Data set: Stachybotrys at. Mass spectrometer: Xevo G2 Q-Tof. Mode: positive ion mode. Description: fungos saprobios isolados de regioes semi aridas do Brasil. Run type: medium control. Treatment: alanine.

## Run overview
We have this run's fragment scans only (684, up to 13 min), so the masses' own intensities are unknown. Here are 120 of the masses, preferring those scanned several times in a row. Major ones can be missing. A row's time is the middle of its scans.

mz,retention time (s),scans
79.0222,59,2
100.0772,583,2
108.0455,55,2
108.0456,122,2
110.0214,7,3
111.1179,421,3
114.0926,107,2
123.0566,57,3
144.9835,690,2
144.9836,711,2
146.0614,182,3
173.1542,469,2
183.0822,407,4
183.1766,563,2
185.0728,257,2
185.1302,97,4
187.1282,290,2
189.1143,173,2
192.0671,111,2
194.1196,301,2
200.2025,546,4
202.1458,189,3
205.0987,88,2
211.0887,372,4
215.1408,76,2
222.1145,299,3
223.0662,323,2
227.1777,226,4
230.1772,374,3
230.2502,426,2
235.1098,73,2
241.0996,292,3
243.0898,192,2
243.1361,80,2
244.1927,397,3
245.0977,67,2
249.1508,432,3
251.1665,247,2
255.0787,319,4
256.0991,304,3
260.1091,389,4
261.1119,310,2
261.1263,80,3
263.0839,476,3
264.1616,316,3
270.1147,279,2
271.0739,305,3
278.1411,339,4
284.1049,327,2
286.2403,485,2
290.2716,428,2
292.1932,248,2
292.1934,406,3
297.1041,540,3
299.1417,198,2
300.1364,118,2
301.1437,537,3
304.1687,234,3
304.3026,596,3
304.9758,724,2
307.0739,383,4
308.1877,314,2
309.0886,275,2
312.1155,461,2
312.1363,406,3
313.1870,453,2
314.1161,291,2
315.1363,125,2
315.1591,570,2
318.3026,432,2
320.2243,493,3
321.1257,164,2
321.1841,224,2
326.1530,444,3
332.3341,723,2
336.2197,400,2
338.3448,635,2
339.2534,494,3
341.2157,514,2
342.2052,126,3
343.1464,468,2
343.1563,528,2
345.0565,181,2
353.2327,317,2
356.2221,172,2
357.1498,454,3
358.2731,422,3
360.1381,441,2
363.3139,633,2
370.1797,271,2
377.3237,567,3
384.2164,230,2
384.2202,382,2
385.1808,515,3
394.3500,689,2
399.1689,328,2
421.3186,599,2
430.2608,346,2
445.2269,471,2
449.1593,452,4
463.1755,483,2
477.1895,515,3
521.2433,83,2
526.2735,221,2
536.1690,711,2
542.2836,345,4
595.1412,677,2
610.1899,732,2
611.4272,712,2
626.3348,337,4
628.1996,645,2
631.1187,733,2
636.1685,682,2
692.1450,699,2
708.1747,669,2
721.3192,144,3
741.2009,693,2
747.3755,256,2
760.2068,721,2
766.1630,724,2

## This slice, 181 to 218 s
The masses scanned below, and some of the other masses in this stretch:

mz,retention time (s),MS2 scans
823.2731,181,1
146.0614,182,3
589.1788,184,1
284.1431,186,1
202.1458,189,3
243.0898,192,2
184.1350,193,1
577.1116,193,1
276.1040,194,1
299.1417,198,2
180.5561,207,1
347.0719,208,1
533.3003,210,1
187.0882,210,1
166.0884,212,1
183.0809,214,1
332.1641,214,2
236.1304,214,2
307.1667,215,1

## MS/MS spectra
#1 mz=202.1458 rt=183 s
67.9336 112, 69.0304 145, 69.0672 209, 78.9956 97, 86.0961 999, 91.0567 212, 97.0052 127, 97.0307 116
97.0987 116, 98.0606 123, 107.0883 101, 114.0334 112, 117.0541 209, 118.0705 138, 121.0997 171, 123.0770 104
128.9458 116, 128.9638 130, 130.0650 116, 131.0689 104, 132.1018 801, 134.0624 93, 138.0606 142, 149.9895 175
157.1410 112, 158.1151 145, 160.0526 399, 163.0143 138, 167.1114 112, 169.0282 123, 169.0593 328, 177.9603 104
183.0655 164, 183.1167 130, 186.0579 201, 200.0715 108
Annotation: Assigned ions: 132.1018 C6H14NO2+, 117.0541 C5H9O3+, 86.0961 C5H12N+. Likely formula C10H19NO3 ([M+H]+, ion C10H20NO3+). Much of the strong signal is not assigned to this ion.

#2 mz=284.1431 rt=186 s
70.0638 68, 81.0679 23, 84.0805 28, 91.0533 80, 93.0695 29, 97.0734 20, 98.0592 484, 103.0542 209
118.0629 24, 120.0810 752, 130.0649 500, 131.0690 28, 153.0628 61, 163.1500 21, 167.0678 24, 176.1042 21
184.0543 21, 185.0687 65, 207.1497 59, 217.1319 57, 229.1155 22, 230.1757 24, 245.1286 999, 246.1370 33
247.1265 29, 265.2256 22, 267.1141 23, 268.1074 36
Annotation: Fragments: 245.1286 C14H17N2O2+, 130.0649 C9H8N+, 120.0810 C8H10N+, 103.0542 C8H7+, 98.0592 C5H8NO+, 91.0533 C7H7+. [M+H]+ of C16H17N3O2; probably cyclo(L-Trp-L-Pro), O=C1NC(Cc2c[nH]c3ccccc23)C(=O)N2CCCC12 or a near isomer.

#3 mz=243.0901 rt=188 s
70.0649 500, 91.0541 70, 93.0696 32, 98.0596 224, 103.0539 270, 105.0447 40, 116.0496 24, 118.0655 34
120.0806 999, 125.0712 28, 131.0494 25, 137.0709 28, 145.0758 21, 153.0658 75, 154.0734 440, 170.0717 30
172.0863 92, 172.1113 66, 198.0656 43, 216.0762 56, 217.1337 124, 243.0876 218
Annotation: Assigned ions: 172.0863 C10H10N3+, 103.0539 C8H7+. Likely formula C12H10N4O2 ([M+H]+, ion C12H11N4O2+).

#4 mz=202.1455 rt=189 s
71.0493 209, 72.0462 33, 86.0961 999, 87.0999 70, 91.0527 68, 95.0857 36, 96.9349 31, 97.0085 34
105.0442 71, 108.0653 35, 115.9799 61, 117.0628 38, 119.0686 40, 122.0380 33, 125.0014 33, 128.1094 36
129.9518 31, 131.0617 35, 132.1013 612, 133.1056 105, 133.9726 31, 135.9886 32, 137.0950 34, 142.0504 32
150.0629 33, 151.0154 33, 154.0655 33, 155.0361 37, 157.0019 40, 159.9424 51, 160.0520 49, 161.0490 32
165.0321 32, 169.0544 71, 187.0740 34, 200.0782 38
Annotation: Fragments: 132.1013 C6H14NO2+, 86.0961 C5H12N+, 71.0493 C4H7O+. Likely formula C10H19NO3 ([M+H]+, ion C10H20NO3+).
Candidates for C10H19NO3 [M+H]+, with the chance of each:
C4:0 N-Acyl Leucine, CCCC(=O)NC(CC(C)C)C(=O)O: 0.43
2-(butanoylamino)hexanoic acid, CCCCC(NC(=O)CCC)C(=O)O: 0.05
none of these: 0.52

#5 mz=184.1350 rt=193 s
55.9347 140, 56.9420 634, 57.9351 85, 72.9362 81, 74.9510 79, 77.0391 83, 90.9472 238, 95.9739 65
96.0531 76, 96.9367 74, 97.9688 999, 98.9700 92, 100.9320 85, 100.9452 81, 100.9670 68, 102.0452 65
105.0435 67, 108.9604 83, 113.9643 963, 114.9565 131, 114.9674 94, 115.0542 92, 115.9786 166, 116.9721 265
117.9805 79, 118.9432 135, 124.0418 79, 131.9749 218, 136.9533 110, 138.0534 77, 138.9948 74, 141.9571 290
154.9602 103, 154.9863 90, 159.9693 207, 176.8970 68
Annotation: Best ion formula, uncertain: C10H18NO2+. Much of the strong signal is not assigned to this ion.

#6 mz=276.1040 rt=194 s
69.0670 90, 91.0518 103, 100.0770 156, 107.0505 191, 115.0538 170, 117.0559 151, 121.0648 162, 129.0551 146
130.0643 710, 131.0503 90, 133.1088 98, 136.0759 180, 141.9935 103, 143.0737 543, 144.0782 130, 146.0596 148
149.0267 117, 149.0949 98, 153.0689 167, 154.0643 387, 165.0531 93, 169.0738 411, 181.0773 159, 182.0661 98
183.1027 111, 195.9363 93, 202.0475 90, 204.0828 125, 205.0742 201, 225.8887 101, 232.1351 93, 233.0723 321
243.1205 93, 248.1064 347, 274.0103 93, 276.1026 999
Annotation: Losses from the precursor: CO to 248.1064. Low-mass fragments fit 136.0759 C8H10NO+, 130.0643 C9H8N+, 121.0648 C8H9O+, 115.0538 C9H7+. Commonly read as 136.0759 (tyrosine immonium), 130.0643 (indole methylene), though other structures fit.

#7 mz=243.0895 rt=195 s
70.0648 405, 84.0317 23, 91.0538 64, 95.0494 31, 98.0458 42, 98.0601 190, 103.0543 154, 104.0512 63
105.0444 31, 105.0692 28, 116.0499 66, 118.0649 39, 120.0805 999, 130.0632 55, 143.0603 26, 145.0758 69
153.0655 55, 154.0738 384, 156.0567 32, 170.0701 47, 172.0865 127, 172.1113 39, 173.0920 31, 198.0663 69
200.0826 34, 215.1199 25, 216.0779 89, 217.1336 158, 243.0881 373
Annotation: Fragment formulas: 172.0865 C10H10N3+, 103.0543 C8H7+. Likely formula C12H10N4O2 ([M+H]+, ion C12H11N4O2+).

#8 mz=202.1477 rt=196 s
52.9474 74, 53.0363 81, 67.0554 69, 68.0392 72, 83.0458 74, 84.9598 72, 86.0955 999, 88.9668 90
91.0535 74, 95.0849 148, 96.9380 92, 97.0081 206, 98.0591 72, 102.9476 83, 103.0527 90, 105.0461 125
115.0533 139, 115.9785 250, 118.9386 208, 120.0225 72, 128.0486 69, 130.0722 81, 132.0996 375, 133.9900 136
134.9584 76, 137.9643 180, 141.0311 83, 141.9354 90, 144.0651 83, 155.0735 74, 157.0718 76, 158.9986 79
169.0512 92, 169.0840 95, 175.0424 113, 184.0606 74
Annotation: No annotation.

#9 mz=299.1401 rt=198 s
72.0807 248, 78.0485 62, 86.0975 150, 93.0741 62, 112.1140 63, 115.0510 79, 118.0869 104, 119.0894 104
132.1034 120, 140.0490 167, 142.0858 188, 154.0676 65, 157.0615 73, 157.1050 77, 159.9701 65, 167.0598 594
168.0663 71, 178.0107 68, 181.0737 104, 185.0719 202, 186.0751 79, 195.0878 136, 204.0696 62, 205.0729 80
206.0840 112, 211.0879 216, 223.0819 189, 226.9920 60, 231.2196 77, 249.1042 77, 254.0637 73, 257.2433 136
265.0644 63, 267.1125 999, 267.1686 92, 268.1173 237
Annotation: Tentative formulas, best first: C17H19N2O3+ 0.09. Low-mass fragments fit 118.0869 C5H12NO2+, 72.0807 C4H10N+.

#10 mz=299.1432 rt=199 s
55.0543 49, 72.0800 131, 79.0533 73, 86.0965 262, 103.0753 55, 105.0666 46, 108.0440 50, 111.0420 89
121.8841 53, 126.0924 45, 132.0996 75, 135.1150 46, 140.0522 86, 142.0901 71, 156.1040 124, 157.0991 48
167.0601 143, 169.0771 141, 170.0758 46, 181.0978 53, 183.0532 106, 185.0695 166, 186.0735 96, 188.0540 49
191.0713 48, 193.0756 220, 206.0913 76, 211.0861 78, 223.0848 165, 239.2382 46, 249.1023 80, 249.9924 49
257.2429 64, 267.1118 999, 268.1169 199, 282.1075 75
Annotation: Low-mass fragments fit 86.0965 C5H12N+, 79.0533 C6H7+, 72.0800 C4H10N+. Commonly read as 86.0965 (leucine or isoleucine immonium), though other structures fit.

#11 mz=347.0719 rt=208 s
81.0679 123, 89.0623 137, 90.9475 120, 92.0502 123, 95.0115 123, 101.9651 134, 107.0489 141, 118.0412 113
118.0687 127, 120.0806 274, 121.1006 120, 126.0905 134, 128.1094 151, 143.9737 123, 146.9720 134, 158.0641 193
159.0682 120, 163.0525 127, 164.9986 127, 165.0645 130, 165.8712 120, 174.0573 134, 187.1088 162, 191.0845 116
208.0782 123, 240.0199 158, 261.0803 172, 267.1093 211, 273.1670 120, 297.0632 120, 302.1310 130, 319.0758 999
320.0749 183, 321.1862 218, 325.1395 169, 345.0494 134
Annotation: Losses from the precursor: SO3 to 267.1093. Low-mass fragments fit 121.1006 C9H13+, 120.0806 C8H10N+, 92.0502 C6H6N+. Commonly read as 120.0806 (phenylalanine immonium), though other structures fit.

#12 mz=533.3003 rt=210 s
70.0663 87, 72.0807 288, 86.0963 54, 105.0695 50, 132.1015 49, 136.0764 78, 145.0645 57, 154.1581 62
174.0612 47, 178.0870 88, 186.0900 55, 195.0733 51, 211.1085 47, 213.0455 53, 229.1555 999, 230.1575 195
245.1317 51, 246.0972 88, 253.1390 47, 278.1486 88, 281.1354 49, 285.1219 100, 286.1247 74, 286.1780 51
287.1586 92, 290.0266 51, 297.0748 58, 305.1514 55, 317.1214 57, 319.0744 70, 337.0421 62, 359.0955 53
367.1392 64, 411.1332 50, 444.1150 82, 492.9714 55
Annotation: Low-mass fragments fit 154.1581 C10H20N+, 105.0695 C8H9+, 86.0963 C5H12N+, 72.0807 C4H10N+.

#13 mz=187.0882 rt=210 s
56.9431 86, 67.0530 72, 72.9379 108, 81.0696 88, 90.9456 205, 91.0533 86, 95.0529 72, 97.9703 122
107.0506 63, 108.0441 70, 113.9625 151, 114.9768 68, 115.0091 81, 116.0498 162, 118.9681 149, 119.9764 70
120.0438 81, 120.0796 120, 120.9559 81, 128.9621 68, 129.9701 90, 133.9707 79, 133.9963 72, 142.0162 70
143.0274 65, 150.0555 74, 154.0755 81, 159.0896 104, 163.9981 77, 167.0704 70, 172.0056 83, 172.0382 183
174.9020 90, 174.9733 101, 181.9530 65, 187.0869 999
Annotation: Best ion formula, uncertain: C11H11N2O+. A better scan would help confirm this.

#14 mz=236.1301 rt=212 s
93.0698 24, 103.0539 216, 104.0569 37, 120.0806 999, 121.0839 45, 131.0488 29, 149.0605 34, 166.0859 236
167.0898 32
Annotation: Diagnostic: 120.0806 phenylalanine immonium. Neutral formula C13H17NO3 ([M+H]+); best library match Phe-C4:0, SMILES CCCC(=O)NC(Cc1ccccc1)C(=O)O.

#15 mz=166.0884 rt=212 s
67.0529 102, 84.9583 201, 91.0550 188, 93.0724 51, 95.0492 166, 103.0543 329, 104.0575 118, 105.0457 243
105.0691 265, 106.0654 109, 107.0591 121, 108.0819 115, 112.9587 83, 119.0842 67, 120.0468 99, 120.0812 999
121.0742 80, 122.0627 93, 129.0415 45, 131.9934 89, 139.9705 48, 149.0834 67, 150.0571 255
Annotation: Peaks explained: 120.0812 C8H10N+, 103.0543 C8H7+. Likely formula C9H11NO2 ([M+H]+, ion C9H12NO2+).
Candidates for C9H11NO2 [M+H]+, with the chance of each:
Phenylalanine, NC(Cc1ccccc1)C(=O)O: 0.20
none of these: 0.80

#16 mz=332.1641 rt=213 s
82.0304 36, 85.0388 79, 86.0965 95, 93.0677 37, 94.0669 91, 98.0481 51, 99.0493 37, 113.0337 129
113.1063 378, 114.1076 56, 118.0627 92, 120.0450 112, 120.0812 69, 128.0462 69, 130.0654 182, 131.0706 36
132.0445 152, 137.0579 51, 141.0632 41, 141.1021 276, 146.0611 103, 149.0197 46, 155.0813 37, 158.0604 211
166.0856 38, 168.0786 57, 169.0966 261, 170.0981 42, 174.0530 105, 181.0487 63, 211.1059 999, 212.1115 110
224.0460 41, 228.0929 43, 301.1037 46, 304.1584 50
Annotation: Assigned product ions: 211.1059 C10H15N2O3+, 169.0966 C8H13N2O2+, 141.1021 C7H13N2O+, 113.1063 C6H13N2+. Best ion formula, uncertain: C17H22N3O4+.

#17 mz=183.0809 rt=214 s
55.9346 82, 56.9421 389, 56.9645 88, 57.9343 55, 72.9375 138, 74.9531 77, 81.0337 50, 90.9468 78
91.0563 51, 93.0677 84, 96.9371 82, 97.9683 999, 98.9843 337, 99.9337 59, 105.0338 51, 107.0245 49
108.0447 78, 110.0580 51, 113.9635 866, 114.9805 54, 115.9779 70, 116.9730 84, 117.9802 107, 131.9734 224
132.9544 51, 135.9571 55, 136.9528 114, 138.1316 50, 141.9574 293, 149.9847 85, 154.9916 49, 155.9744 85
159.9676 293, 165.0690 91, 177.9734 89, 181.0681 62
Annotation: Best ion formula, uncertain: C13H11O+. The call may need more than this one scan. Much of the strong signal is not assigned to this ion.

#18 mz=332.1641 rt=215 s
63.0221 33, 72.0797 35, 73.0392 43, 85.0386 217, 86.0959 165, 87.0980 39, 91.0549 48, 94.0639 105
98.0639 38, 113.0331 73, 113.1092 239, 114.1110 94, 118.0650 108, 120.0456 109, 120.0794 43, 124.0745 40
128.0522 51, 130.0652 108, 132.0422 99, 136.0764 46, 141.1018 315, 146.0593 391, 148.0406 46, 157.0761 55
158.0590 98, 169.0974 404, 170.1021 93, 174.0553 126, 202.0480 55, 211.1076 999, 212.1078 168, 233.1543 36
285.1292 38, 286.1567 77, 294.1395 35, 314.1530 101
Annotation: Peaks explained: 211.1076 C10H15N2O3+, 169.0974 C8H13N2O2+, 146.0593 C9H8NO+, 141.1018 C7H13N2O+, 86.0959 C5H12N+, 85.0386 C3H5N2O+. Best ion formula, uncertain: C17H22N3O4+.

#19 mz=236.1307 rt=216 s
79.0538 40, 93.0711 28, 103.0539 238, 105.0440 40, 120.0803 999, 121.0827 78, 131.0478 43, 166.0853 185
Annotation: Assigned ions: 166.0853 C9H12NO2+, 131.0478 C9H7O+, 120.0803 C8H10N+, 103.0539 C8H7+. [M+H]+ of C13H17NO3; best candidate, uncertain: Phe-C4:0, CCCC(=O)NC(Cc1ccccc1)C(=O)O.
Candidates for C13H17NO3 [M+H]+, with the chance of each:
Phe-C4:0, CCCC(=O)NC(Cc1ccccc1)C(=O)O: 0.56
2-(2-methylpropanoylamino)-3-phenylpropanoic acid, CC(C)C(=O)NC(Cc1ccccc1)C(=O)O: 0.06
none of these: 0.38

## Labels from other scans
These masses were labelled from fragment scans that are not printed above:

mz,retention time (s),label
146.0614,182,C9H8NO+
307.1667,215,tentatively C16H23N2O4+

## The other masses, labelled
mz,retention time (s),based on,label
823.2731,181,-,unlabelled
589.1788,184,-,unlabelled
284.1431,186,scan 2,"likely cyclo(L-Trp-L-Pro) or an isomer, C16H17N3O2 [M+H]+"
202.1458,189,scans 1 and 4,probably C10H19NO3 [M+H]+ (the spectrum may be mixed)
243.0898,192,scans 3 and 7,probably C12H10N4O2 [M+H]+
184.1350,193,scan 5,tentatively C10H18NO2+ (the spectrum may be mixed)
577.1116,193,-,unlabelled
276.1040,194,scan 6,unlabelled
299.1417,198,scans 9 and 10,unlabelled
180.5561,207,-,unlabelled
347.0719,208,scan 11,unlabelled
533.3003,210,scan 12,unlabelled
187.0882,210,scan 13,tentatively C11H11N2O+
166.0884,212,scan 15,probably C9H11NO2 [M+H]+
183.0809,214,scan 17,tentatively C13H11O+ (the spectrum may be mixed)
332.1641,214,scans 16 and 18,tentatively C17H22N3O4+
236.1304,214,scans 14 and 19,"putatively Phe-C4:0, C13H17NO3 [M+H]+"